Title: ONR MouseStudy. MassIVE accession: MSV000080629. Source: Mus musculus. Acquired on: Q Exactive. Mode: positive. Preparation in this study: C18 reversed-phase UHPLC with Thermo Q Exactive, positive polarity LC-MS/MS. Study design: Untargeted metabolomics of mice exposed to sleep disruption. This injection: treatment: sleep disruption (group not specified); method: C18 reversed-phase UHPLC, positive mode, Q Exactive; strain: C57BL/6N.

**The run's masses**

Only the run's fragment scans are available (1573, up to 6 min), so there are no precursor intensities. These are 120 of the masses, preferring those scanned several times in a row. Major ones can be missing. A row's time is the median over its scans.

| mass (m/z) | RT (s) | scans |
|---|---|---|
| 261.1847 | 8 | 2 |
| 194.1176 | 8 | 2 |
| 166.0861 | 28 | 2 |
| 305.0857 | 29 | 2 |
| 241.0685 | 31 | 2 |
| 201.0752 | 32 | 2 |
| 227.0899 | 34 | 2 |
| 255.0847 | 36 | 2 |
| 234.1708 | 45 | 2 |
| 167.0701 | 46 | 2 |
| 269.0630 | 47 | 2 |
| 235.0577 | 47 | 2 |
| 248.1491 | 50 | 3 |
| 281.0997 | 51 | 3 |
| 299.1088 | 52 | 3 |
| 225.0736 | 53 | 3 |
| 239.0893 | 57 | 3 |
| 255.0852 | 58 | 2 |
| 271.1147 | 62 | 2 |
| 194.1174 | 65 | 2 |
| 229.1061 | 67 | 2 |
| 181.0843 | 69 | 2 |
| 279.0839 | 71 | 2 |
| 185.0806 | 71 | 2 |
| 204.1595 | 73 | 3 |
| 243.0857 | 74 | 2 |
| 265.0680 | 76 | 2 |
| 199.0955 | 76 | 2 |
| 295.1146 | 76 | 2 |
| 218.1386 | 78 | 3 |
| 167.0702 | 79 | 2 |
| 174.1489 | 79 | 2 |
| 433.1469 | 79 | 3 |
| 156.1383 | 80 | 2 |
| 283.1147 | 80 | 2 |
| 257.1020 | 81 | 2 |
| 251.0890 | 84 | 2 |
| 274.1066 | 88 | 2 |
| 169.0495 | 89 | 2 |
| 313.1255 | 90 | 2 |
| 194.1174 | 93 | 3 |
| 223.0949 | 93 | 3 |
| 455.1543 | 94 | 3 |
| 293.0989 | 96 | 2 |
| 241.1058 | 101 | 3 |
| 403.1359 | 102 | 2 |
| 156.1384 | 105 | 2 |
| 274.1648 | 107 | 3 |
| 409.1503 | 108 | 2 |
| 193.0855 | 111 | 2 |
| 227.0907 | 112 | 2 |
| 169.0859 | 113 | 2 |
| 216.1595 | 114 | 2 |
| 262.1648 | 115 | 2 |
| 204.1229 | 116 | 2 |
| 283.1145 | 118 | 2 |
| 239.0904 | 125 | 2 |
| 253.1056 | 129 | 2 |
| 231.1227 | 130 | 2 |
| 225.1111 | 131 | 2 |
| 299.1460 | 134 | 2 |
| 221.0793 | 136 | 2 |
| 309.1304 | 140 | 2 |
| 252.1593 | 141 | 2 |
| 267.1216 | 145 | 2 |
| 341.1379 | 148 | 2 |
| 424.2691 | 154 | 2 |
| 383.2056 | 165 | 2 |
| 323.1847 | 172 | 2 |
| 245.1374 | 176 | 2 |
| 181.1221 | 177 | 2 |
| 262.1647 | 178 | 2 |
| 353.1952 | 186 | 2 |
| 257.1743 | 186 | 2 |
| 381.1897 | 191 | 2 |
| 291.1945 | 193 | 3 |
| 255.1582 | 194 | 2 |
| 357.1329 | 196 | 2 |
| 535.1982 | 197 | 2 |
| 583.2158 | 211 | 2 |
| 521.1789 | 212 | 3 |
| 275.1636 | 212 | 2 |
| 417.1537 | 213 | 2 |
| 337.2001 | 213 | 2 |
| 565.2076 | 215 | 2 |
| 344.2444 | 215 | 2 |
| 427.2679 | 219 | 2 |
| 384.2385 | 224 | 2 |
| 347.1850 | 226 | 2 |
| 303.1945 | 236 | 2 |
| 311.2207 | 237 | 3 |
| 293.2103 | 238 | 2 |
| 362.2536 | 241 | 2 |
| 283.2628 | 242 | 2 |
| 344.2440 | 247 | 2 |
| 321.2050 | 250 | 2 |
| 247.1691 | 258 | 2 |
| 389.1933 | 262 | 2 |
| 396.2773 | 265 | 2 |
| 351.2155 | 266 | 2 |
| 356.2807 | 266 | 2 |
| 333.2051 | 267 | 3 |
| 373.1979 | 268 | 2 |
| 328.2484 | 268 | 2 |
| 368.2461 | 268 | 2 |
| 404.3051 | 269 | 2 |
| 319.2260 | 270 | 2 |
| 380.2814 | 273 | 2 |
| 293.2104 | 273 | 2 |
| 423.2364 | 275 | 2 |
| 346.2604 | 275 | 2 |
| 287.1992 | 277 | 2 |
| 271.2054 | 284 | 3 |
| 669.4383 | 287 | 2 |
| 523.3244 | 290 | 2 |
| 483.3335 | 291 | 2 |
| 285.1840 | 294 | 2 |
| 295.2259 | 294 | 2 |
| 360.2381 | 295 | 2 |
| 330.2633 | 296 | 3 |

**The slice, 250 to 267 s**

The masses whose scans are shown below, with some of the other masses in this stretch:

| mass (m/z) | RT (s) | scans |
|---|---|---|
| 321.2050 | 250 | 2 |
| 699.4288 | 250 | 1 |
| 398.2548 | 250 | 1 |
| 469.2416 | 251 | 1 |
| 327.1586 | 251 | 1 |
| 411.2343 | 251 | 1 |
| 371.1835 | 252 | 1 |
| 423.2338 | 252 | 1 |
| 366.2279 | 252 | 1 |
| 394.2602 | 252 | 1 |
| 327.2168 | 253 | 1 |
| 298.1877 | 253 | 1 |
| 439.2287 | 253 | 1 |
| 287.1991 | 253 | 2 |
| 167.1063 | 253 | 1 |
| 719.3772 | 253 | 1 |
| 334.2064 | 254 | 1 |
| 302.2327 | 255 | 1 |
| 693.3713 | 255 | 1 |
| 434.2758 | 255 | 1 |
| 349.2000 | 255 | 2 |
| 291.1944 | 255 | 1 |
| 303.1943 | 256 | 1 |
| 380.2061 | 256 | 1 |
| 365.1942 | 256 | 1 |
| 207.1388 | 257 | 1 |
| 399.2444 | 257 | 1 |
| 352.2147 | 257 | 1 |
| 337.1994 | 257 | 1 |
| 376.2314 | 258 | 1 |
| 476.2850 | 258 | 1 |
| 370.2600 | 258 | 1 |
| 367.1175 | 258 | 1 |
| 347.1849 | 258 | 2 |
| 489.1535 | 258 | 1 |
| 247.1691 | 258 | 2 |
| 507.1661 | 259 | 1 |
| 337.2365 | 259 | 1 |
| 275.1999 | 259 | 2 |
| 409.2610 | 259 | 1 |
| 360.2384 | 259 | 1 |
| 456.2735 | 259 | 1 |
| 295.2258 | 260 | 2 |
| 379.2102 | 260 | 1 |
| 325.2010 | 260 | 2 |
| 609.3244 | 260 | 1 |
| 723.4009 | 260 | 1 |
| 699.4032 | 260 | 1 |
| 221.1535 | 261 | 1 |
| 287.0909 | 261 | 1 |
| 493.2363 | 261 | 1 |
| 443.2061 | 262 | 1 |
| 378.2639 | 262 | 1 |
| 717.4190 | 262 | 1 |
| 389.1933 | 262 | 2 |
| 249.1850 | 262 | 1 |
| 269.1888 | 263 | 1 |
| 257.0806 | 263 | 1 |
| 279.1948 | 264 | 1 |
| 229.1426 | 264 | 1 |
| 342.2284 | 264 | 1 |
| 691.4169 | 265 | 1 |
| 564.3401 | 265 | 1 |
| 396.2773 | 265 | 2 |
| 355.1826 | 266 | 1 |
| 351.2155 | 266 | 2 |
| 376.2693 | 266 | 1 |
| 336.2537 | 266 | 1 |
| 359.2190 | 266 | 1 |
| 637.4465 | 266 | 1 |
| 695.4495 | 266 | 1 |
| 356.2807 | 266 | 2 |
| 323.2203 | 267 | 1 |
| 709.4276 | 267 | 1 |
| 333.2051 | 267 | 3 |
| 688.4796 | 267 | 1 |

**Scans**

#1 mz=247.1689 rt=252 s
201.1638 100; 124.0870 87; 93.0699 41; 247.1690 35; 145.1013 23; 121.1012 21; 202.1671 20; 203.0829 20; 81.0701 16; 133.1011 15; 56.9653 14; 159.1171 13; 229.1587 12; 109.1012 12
Composition C16H23O2+; not identified further.
Peak formulas, by exact mass:
- 81.0701 C6H9+
- 93.0699 C7H9+
- 109.1012 C8H13+
- 145.1013 C11H13+
- 159.1171 C12H15+ (C4H8O2 lost)
- 201.1638 C15H21+ (CH2O2 lost)
- 229.1587 C16H21O+ (H2O lost)
- 247.1690 C16H23O2+ (precursor)

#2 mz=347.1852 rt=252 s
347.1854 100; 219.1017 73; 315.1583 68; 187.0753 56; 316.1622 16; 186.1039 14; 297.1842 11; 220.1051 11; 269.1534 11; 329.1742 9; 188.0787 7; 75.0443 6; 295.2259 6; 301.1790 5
Composition C20H27O5+; not identified further.
Peak formulas, by exact mass:
- 75.0443 C3H7O2+
- 187.0753 C12H11O2+
- 219.1017 C13H15O3+
- 269.1534 C18H21O2+ (C2H6O3 lost)
- 301.1790 C19H25O3+ (CH2O2 lost)
- 315.1583 C19H23O4+ (CH4O lost)
- 329.1742 C20H25O4+ (H2O lost)
- 347.1854 C20H27O5+ (precursor)

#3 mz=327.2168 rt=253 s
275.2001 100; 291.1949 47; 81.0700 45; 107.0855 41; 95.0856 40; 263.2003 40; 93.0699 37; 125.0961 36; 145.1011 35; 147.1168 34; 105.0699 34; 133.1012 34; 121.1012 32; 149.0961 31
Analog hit: FA 18:2;O3 | [M+H-2H2O]+ | delta +34.0055 | +H2O2. That gives C18H31O5+. Most simply two hydroxyls across a double bond, position undetermined. Treat the relationship as a lead only.
Peak formulas, by exact mass:
- 81.0700 C6H9+
- 93.0699 C7H9+
- 95.0856 C7H11+
- 105.0699 C8H9+
- 107.0855 C8H11+
- 125.0961 C8H13O+
- 145.1011 C11H13+
- 147.1168 C11H15+
- 149.0961 C10H13O+
- 263.2003 C17H27O2+ (CH2O2 + H2O lost)
- 291.1949 C18H27O3+ (2 H2O lost)

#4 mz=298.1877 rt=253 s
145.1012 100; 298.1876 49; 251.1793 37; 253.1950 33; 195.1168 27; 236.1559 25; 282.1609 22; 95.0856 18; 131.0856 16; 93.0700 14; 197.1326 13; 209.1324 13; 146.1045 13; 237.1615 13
Composition C20H25O2+; not identified further. What was isolated is the M+1 isotope of that ion.

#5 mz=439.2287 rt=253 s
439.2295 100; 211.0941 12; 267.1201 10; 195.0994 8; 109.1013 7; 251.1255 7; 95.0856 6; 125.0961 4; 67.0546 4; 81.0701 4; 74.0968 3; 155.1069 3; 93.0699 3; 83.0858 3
Likely formula C21H36O8 ([M+Na]+, ion C21H36NaO8+).
Peak formulas, by exact mass:
- 67.0546 C5H7+
- 81.0701 C6H9+
- 83.0858 C6H11+
- 93.0699 C7H9+
- 95.0856 C7H11+
- 109.1013 C8H13+
- 125.0961 C8H13O+
- 155.1069 C9H15O2+
- 195.0994 C9H16NaO3+
- 211.0941 C9H16NaO4+
- 251.1255 C12H20NaO4+
- 267.1201 C12H20NaO5+
- 439.2295 C21H36NaO8+ (precursor)

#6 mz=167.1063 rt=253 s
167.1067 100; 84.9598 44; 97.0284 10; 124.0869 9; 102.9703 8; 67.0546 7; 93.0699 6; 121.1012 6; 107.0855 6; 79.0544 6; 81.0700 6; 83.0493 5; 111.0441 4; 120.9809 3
Best ion formula, uncertain: C10H15O2+.

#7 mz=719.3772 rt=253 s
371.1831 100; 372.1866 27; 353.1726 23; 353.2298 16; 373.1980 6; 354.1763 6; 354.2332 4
Best ion formula, uncertain: C40H56NaO10+. Class: Prenol lipids.

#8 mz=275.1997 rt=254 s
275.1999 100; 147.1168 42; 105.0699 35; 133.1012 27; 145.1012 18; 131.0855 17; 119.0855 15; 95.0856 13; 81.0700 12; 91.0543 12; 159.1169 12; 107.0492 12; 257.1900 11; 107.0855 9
Composition C18H27O2+; not identified further. Class: Fatty Acyls.
Peak formulas, by exact mass:
- 81.0700 C6H9+
- 91.0543 C7H7+
- 95.0856 C7H11+
- 105.0699 C8H9+
- 107.0492 C7H7O+
- 107.0855 C8H11+
- 119.0855 C9H11+
- 131.0855 C10H11+
- 145.1012 C11H13+
- 147.1168 C11H15+
- 159.1169 C12H15+
- 257.1900 C18H25O+ (H2O lost)
- 275.1999 C18H27O2+ (precursor)

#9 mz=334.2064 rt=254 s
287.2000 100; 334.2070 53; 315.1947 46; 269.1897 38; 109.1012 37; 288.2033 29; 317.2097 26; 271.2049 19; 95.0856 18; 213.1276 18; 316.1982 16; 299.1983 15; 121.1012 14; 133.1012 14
By mass alone: 109.1012 C8H13+, 95.0856 C7H11+.

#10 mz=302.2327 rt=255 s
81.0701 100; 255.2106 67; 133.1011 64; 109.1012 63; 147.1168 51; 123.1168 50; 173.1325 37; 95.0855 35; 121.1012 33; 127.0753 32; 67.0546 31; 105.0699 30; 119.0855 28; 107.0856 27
Likely formula C16H28O4 ([M+NH4]+, ion C16H32NO4+).
Peak formulas, by exact mass:
- 67.0546 C5H7+
- 81.0701 C6H9+
- 95.0855 C7H11+
- 105.0699 C8H9+
- 107.0856 C8H11+
- 109.1012 C8H13+
- 119.0855 C9H11+
- 123.1168 C9H15+
- 127.0753 C7H11O2+
- 147.1168 C11H15+
- 173.1325 C13H17+

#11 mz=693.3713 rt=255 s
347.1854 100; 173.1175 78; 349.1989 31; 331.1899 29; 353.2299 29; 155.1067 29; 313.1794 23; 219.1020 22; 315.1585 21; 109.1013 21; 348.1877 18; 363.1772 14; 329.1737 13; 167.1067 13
Candidate ion formulas, none certain: C33H57O15+ 0.12. By mass alone: 109.1013 C8H13+.

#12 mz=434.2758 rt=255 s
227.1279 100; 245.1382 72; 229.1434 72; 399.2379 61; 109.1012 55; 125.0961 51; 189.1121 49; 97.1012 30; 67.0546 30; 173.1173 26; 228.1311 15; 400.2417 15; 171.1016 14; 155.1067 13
Elutes with scan 5, and the two masses fit one molecule, C21H36O8, as [M+Na]+ there and [M+NH4]+ here. So this ion is probably C21H40NO8+.
Peak formulas, by exact mass:
- 67.0546 C5H7+
- 97.1012 C7H13+
- 109.1012 C8H13+
- 125.0961 C8H13O+
- 155.1067 C9H15O2+
- 171.1016 C9H15O3+
- 173.1173 C9H17O3+
- 189.1121 C9H17O4+
- 227.1279 C12H19O4+
- 229.1434 C12H21O4+
- 245.1382 C12H21O5+
- 399.2379 C21H35O7+ (H2O + NH3 lost)

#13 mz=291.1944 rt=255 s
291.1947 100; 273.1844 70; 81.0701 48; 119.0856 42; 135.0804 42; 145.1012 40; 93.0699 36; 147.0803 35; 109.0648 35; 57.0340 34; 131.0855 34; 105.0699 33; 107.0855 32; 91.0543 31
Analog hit: FA 18:4;O | [M+H-H2O]+ | delta +15.9949 | +O. That gives C18H27O3+. Likely change: an extra oxygen (hydroxylated or oxidized form). Treat the relationship as a lead only.
Peak formulas, by exact mass:
- 57.0340 C3H5O+
- 81.0701 C6H9+
- 91.0543 C7H7+
- 93.0699 C7H9+
- 105.0699 C8H9+
- 107.0855 C8H11+
- 109.0648 C7H9O+
- 119.0856 C9H11+
- 131.0855 C10H11+
- 135.0804 C9H11O+
- 145.1012 C11H13+
- 147.0803 C10H11O+
- 273.1844 C18H25O2+ (H2O lost)
- 291.1947 C18H27O3+ (precursor)

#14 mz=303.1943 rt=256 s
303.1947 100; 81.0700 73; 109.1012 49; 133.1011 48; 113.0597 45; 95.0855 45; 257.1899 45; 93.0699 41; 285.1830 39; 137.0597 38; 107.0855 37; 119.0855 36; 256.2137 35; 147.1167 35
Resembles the [M+H-H2O]+ spectrum of FA 18:4;O (m/z 275.2006); the precursor differs by +CO. Ion formula C19H27O3+. The link is tentative.
Peak formulas, by exact mass:
- 81.0700 C6H9+
- 93.0699 C7H9+
- 95.0855 C7H11+
- 107.0855 C8H11+
- 109.1012 C8H13+
- 119.0855 C9H11+
- 137.0597 C8H9O2+
- 147.1167 C11H15+
- 257.1899 C18H25O+ (CH2O2 lost)
- 285.1830 C19H25O2+ (H2O lost)
- 303.1947 C19H27O3+ (precursor)

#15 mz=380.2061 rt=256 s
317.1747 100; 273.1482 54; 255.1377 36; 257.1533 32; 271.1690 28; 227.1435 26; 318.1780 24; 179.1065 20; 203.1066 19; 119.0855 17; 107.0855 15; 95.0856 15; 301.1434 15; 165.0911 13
Likely formula C20H26O6 ([M+NH4]+, ion C20H30NO6+).
Peak formulas, by exact mass:
- 95.0856 C7H11+
- 107.0855 C8H11+
- 119.0855 C9H11+
- 165.0911 C10H13O2+
- 179.1065 C11H15O2+
- 203.1066 C13H15O2+
- 227.1435 C16H19O+
- 255.1377 C17H19O2+
- 257.1533 C17H21O2+
- 271.1690 C18H23O2+
- 273.1482 C17H21O3+
- 301.1434 C18H21O4+
- 317.1747 C19H25O4+ (CH5NO2 lost)

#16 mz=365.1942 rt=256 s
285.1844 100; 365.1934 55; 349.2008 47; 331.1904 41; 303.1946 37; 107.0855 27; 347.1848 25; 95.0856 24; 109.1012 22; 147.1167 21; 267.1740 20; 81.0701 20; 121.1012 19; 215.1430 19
Candidate ion formulas, none certain: C20H29O6+ 0.89. The first would be C20H28O6 as [M+H]+. Under C20H29O6+: peaks explained: 347.1848 C20H27O5+, 303.1946 C19H27O3+, 285.1844 C19H25O2+, 267.1740 C19H23O+, 215.1430 C15H19O+, 147.1167 C11H15+, 109.1012 C8H13+, 107.0855 C8H11+, 95.0856 C7H11+, 81.0701 C6H9+. Neutral losses: H2O to 347.1848.

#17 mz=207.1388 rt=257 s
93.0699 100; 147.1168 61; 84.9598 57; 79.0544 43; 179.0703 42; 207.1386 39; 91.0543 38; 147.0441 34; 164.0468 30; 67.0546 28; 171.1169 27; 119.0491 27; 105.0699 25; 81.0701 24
Composition C13H19O2+; not identified further.
Peak formulas, by exact mass:
- 67.0546 C5H7+
- 79.0544 C6H7+
- 81.0701 C6H9+
- 91.0543 C7H7+
- 93.0699 C7H9+
- 105.0699 C8H9+
- 119.0491 C8H7O+ (C5H12O lost)
- 147.1168 C11H15+ (C2H4O2 lost)
- 171.1169 C13H15+ (2 H2O lost)
- 207.1386 C13H19O2+ (precursor)

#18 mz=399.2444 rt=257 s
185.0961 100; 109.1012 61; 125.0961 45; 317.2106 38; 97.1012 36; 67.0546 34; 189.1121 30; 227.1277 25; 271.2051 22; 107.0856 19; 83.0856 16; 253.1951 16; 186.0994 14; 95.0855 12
By mass alone: 109.1012 C8H13+, 107.0856 C8H11+, 97.1012 C7H13+, 95.0855 C7H11+, 83.0856 C6H11+, 67.0546 C5H7+.

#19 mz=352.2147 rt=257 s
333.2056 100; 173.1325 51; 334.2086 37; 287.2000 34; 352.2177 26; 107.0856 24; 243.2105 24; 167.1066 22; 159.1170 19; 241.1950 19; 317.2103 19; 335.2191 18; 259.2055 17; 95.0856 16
By mass alone: 173.1325 C13H17+, 159.1170 C12H15+, 107.0856 C8H11+, 95.0856 C7H11+.

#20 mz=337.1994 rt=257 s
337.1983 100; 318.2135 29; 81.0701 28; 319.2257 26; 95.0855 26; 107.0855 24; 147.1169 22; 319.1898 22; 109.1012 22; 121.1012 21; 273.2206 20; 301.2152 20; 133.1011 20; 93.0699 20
Best ion formula, uncertain: C19H29O5+. A better scan would help confirm this.
Peak formulas, by exact mass:
- 81.0701 C6H9+
- 93.0699 C7H9+
- 95.0855 C7H11+
- 107.0855 C8H11+
- 109.1012 C8H13+
- 147.1169 C11H15+
- 319.1898 C19H27O4+ (H2O lost)
- 337.1983 C19H29O5+ (precursor)

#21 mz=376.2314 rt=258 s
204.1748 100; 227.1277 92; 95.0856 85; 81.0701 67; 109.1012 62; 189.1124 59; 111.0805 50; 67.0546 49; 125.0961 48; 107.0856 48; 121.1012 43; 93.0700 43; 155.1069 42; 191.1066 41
Candidate ion formulas, none certain: C18H34NO7+ 0.56. Under C18H34NO7+: peaks explained: 227.1277 C12H19O4+, 204.1748 C14H22N+, 191.1066 C12H15O2+, 189.1124 C9H17O4+, 155.1069 C9H15O2+, 125.0961 C8H13O+, 111.0805 C7H11O+, 109.1012 C8H13+, 107.0856 C8H11+, 95.0856 C7H11+, 93.0700 C7H9+, 81.0701 C6H9+, 67.0546 C5H7+.

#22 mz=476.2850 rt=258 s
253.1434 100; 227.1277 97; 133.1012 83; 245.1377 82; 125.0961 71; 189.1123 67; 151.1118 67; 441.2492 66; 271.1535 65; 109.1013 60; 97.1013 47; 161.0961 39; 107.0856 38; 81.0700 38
Candidate ion formulas, none certain: C23H42NO9+ 0.37. Neutral losses: H2O + NH3 to 441.2492. By mass alone: 109.1013 C8H13+, 107.0856 C8H11+, 97.1013 C7H13+, 81.0700 C6H9+.

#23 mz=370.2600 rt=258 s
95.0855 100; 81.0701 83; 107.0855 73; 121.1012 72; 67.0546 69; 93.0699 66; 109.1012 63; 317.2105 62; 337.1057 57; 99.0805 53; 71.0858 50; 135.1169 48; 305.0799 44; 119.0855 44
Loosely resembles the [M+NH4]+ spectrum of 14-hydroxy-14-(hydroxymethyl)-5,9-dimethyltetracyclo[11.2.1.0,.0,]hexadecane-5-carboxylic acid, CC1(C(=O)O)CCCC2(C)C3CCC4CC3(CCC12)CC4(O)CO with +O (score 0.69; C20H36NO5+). Candidate ion formulas, none certain: C20H36NO5+ 0.23. By mass alone: 135.1169 C10H15+, 119.0855 C9H11+, 109.1012 C8H13+, 107.0855 C8H11+, 95.0855 C7H11+, 93.0699 C7H9+, 81.0701 C6H9+, 71.0858 C5H11+, 67.0546 C5H7+.

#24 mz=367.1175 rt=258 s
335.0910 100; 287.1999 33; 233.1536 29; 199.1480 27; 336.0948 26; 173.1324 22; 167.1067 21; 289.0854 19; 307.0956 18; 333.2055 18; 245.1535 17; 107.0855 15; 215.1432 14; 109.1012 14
Likely formula C21H18O6 ([M+H]+, ion C21H19O6+).

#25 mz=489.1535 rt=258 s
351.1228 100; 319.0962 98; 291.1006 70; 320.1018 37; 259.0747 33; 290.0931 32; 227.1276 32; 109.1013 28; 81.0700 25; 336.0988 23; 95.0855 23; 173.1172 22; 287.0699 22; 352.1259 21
Likely formula C28H24O8 ([M+H]+, ion C28H25O8+). A better scan would help confirm this.
Peak formulas, by exact mass:
- 81.0700 C6H9+
- 95.0855 C7H11+
- 109.1013 C8H13+
- 259.0747 C18H11O2+
- 287.0699 C19H11O3+
- 291.1006 C19H15O3+
- 319.0962 C20H15O4+
- 351.1228 C21H19O5+

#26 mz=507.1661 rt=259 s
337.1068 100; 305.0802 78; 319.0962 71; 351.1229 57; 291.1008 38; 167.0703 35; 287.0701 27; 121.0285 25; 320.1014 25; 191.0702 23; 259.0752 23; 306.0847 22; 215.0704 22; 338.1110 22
Likely formula C28H26O9 ([M+H]+, ion C28H27O9+).
Peak formulas, by exact mass:
- 121.0285 C7H5O2+
- 167.0703 C9H11O3+
- 191.0702 C11H11O3+
- 215.0704 C13H11O3+
- 259.0752 C18H11O2+
- 287.0701 C19H11O3+
- 291.1008 C19H15O3+
- 305.0802 C19H13O4+
- 319.0962 C20H15O4+
- 337.1068 C20H17O5+
- 351.1229 C21H19O5+
Structure candidates for C28H26O9 [M+H]+, most likely first:
- COc1cc(C2Oc3c(OC)cc(C=CC=O)cc3C2COC(=O)c2ccc(O)cc2)cc(OC)c1O (in silico) (21%)
- other (79%)

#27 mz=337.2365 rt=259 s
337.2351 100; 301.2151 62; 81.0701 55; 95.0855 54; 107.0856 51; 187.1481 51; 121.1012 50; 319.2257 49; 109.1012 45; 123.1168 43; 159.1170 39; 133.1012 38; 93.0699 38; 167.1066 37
Composition C20H33O4+; not identified further.
Peak formulas, by exact mass:
- 81.0701 C6H9+
- 93.0699 C7H9+
- 95.0855 C7H11+
- 107.0856 C8H11+
- 109.1012 C8H13+
- 123.1168 C9H15+
- 159.1170 C12H15+
- 167.1066 C10H15O2+
- 187.1481 C14H19+
- 301.2151 C20H29O2+ (2 H2O lost)
- 319.2257 C20H31O3+ (H2O lost)
- 337.2351 C20H33O4+ (precursor)

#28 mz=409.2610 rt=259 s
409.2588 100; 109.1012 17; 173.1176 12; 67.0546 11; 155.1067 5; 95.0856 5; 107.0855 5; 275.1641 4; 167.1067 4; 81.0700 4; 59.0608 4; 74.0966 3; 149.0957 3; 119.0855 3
By mass alone: 119.0855 C9H11+, 109.1012 C8H13+, 107.0855 C8H11+, 95.0856 C7H11+, 81.0700 C6H9+, 74.0966 C4H12N+, 67.0546 C5H7+, 59.0608 C2H7N2+.

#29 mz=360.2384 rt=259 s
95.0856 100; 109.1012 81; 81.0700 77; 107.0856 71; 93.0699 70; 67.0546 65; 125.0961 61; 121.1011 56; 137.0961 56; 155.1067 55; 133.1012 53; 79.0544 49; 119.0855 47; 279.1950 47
Best ion formula, uncertain: C18H34NO6+.
Peak formulas, by exact mass:
- 67.0546 C5H7+
- 79.0544 C6H7+
- 81.0700 C6H9+
- 93.0699 C7H9+
- 95.0856 C7H11+
- 107.0856 C8H11+
- 109.1012 C8H13+
- 119.0855 C9H11+
- 125.0961 C8H13O+
- 137.0961 C9H13O+
- 155.1067 C9H15O2+
- 279.1950 C17H27O3+

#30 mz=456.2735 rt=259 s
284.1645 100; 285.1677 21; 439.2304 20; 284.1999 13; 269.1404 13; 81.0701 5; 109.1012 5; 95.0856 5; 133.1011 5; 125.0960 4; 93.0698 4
By mass alone: 109.1012 C8H13+, 81.0701 C6H9+.

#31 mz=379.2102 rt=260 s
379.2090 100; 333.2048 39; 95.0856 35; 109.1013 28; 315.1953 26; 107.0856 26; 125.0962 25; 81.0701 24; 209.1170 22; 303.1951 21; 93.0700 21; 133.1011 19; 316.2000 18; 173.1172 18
Likely formula C21H30O6 ([M+H]+, ion C21H31O6+).
Peak formulas, by exact mass:
- 81.0701 C6H9+
- 93.0700 C7H9+
- 95.0856 C7H11+
- 107.0856 C8H11+
- 109.1013 C8H13+
- 125.0962 C8H13O+
- 173.1172 C9H17O3+
- 209.1170 C12H17O3+
- 303.1951 C19H27O3+ (C2H4O3 lost)
- 315.1953 C20H27O3+ (CH2O2 + H2O lost)
- 333.2048 C20H29O4+ (CH2O2 lost)
- 379.2090 C21H31O6+ (precursor)

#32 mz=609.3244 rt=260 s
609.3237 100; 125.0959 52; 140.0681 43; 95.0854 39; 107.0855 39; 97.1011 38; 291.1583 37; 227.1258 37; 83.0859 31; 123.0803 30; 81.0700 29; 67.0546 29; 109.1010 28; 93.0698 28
By mass alone: 109.1010 C8H13+, 107.0855 C8H11+, 97.1011 C7H13+, 95.0854 C7H11+, 93.0698 C7H9+, 83.0859 C6H11+, 81.0700 C6H9+, 67.0546 C5H7+.

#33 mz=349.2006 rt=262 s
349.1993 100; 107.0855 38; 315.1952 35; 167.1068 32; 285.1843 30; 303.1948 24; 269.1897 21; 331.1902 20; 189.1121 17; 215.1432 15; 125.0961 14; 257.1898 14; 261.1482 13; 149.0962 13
Composition C20H29O5+; not identified further.
Peak formulas, by exact mass:
- 107.0855 C8H11+
- 125.0961 C8H13O+
- 149.0962 C10H13O+
- 167.1068 C10H15O2+
- 189.1121 C9H17O4+
- 215.1432 C15H19O+
- 257.1898 C18H25O+ (C2H4O4 lost)
- 261.1482 C16H21O3+ (C4H8O2 lost)
- 269.1897 C19H25O+ (CH4O4 lost)
- 285.1843 C19H25O2+ (CH2O2 + H2O lost)
- 303.1948 C19H27O3+ (CH2O2 lost)
- 331.1902 C20H27O4+ (H2O lost)
- 349.1993 C20H29O5+ (precursor)

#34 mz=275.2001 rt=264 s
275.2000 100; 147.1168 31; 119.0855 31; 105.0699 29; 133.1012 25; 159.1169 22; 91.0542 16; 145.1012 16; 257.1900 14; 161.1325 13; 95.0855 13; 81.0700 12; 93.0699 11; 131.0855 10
Composition C18H27O2+; not identified further. Class: Fatty Acyls.
Peak formulas, by exact mass:
- 81.0700 C6H9+
- 91.0542 C7H7+
- 93.0699 C7H9+
- 95.0855 C7H11+
- 105.0699 C8H9+
- 119.0855 C9H11+
- 131.0855 C10H11+
- 145.1012 C11H13+
- 147.1168 C11H15+
- 159.1169 C12H15+
- 161.1325 C12H17+
- 257.1900 C18H25O+ (H2O lost)
- 275.2000 C18H27O2+ (precursor)

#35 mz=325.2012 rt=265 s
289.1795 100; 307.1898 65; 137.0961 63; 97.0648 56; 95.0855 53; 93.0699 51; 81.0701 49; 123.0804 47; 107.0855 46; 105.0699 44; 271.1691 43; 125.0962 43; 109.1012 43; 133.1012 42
Likely formula C18H28O5 ([M+H]+, ion C18H29O5+).
Peak formulas, by exact mass:
- 81.0701 C6H9+
- 93.0699 C7H9+
- 95.0855 C7H11+
- 97.0648 C6H9O+
- 105.0699 C8H9+
- 107.0855 C8H11+
- 109.1012 C8H13+
- 123.0804 C8H11O+
- 125.0962 C8H13O+
- 137.0961 C9H13O+
- 271.1691 C18H23O2+ (3 H2O lost)
- 289.1795 C18H25O3+ (2 H2O lost)
- 307.1898 C18H27O4+ (H2O lost)

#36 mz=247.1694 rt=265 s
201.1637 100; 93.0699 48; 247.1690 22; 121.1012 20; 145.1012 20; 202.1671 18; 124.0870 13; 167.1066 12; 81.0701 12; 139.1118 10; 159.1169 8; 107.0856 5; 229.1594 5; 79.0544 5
Composition C16H23O2+; not identified further.
Peak formulas, by exact mass:
- 79.0544 C6H7+
- 81.0701 C6H9+
- 93.0699 C7H9+
- 107.0856 C8H11+
- 139.1118 C9H15O+
- 145.1012 C11H13+
- 159.1169 C12H15+ (C4H8O2 lost)
- 167.1066 C10H15O2+ (C6H8 lost)
- 201.1637 C15H21+ (CH2O2 lost)
- 229.1594 C16H21O+ (H2O lost)
- 247.1690 C16H23O2+ (precursor)

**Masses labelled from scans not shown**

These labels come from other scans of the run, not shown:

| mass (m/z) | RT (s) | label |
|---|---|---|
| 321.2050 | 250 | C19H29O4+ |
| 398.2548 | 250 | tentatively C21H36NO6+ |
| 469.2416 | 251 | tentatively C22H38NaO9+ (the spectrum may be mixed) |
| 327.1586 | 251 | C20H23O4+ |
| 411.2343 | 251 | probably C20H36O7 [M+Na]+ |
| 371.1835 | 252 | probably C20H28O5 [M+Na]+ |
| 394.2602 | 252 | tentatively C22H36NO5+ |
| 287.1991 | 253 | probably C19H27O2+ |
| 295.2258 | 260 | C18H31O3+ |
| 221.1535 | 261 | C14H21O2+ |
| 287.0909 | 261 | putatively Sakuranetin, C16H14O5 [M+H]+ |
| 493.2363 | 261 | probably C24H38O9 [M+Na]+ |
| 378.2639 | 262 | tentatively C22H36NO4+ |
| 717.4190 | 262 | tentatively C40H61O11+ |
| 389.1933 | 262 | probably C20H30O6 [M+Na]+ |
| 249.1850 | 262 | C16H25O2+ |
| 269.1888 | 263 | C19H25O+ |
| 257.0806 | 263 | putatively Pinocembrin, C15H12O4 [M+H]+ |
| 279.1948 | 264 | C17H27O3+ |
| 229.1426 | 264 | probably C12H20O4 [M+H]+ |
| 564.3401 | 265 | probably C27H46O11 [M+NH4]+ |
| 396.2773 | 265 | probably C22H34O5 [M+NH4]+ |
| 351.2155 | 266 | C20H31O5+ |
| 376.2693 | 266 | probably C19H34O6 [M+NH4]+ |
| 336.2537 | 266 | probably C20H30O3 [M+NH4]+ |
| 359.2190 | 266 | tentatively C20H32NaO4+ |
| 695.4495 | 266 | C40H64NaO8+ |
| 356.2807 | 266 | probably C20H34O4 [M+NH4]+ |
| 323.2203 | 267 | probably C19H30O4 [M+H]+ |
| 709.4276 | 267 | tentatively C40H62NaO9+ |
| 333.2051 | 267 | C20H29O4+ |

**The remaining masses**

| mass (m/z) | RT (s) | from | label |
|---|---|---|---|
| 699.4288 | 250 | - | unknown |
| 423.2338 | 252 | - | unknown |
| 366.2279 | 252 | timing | probably [M+NH4]+ of the molecule that gives 371.1835 (C20H28O5) |
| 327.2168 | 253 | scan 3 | C18H31O5+ |
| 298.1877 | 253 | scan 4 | perhaps an isotope peak of C20H25O2+ |
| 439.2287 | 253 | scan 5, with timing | probably [M+Na]+ of the molecule that gives 434.2758 (C21H36O8) |
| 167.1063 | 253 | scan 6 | tentatively C10H15O2+ |
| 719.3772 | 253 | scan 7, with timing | probably [2M+Na]+ of the molecule that gives 371.1835 (C20H28O5) |
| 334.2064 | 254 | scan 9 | unknown |
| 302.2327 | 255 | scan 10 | probably C16H28O4 [M+NH4]+ |
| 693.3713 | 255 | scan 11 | unknown |
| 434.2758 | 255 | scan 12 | probably C21H36O8 [M+NH4]+ |
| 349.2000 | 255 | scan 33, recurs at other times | C20H29O5+ (perhaps background, or a peak's tail) |
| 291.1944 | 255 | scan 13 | C18H27O3+ |
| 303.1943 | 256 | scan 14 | C19H27O3+ |
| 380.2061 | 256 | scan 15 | probably C20H26O6 [M+NH4]+ |
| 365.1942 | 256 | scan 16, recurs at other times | unknown (perhaps background, or a peak's tail) |
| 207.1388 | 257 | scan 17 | C13H19O2+ |
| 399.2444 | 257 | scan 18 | unknown |
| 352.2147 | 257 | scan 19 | unknown |
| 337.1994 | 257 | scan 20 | tentatively C19H29O5+ |
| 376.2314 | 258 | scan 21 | unknown |
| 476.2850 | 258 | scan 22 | unknown |
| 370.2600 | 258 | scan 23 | unknown |
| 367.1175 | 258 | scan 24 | probably C21H18O6 [M+H]+ |
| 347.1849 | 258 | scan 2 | C20H27O5+ |
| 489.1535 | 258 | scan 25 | probably C28H24O8 [M+H]+ |
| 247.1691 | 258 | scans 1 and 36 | C16H23O2+ |
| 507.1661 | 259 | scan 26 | probably C28H26O9 [M+H]+ |
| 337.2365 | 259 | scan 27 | C20H33O4+ |
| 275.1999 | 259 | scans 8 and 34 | C18H27O2+ |
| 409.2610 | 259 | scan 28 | unknown |
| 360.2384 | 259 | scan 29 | tentatively C18H34NO6+ |
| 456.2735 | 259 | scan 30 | unknown |
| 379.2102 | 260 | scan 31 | probably C21H30O6 [M+H]+ |
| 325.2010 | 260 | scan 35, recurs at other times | probably C18H28O5 [M+H]+ (perhaps background, or a peak's tail) |
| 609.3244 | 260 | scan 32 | unknown |
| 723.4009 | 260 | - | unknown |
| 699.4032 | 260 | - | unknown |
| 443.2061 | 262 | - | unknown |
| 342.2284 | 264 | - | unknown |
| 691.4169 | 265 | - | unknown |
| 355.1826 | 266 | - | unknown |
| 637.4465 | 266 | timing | probably [2M+H]+ of the molecule that gives 336.2537 (C20H30O3) |
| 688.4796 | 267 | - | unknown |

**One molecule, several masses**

- At 252 s, 3 masses probably come from one molecule, C20H28O5: 371.1835 [M+Na]+, 366.2279 [M+NH4]+ and 719.3772 [2M+Na]+.
- At 255 s, 2 masses probably come from one molecule, C21H36O8: 434.2758 [M+NH4]+ and 439.2287 [M+Na]+.
- At 266 s, 2 masses probably come from one molecule, C20H30O3: 336.2537 [M+NH4]+ and 637.4465 [2M+H]+.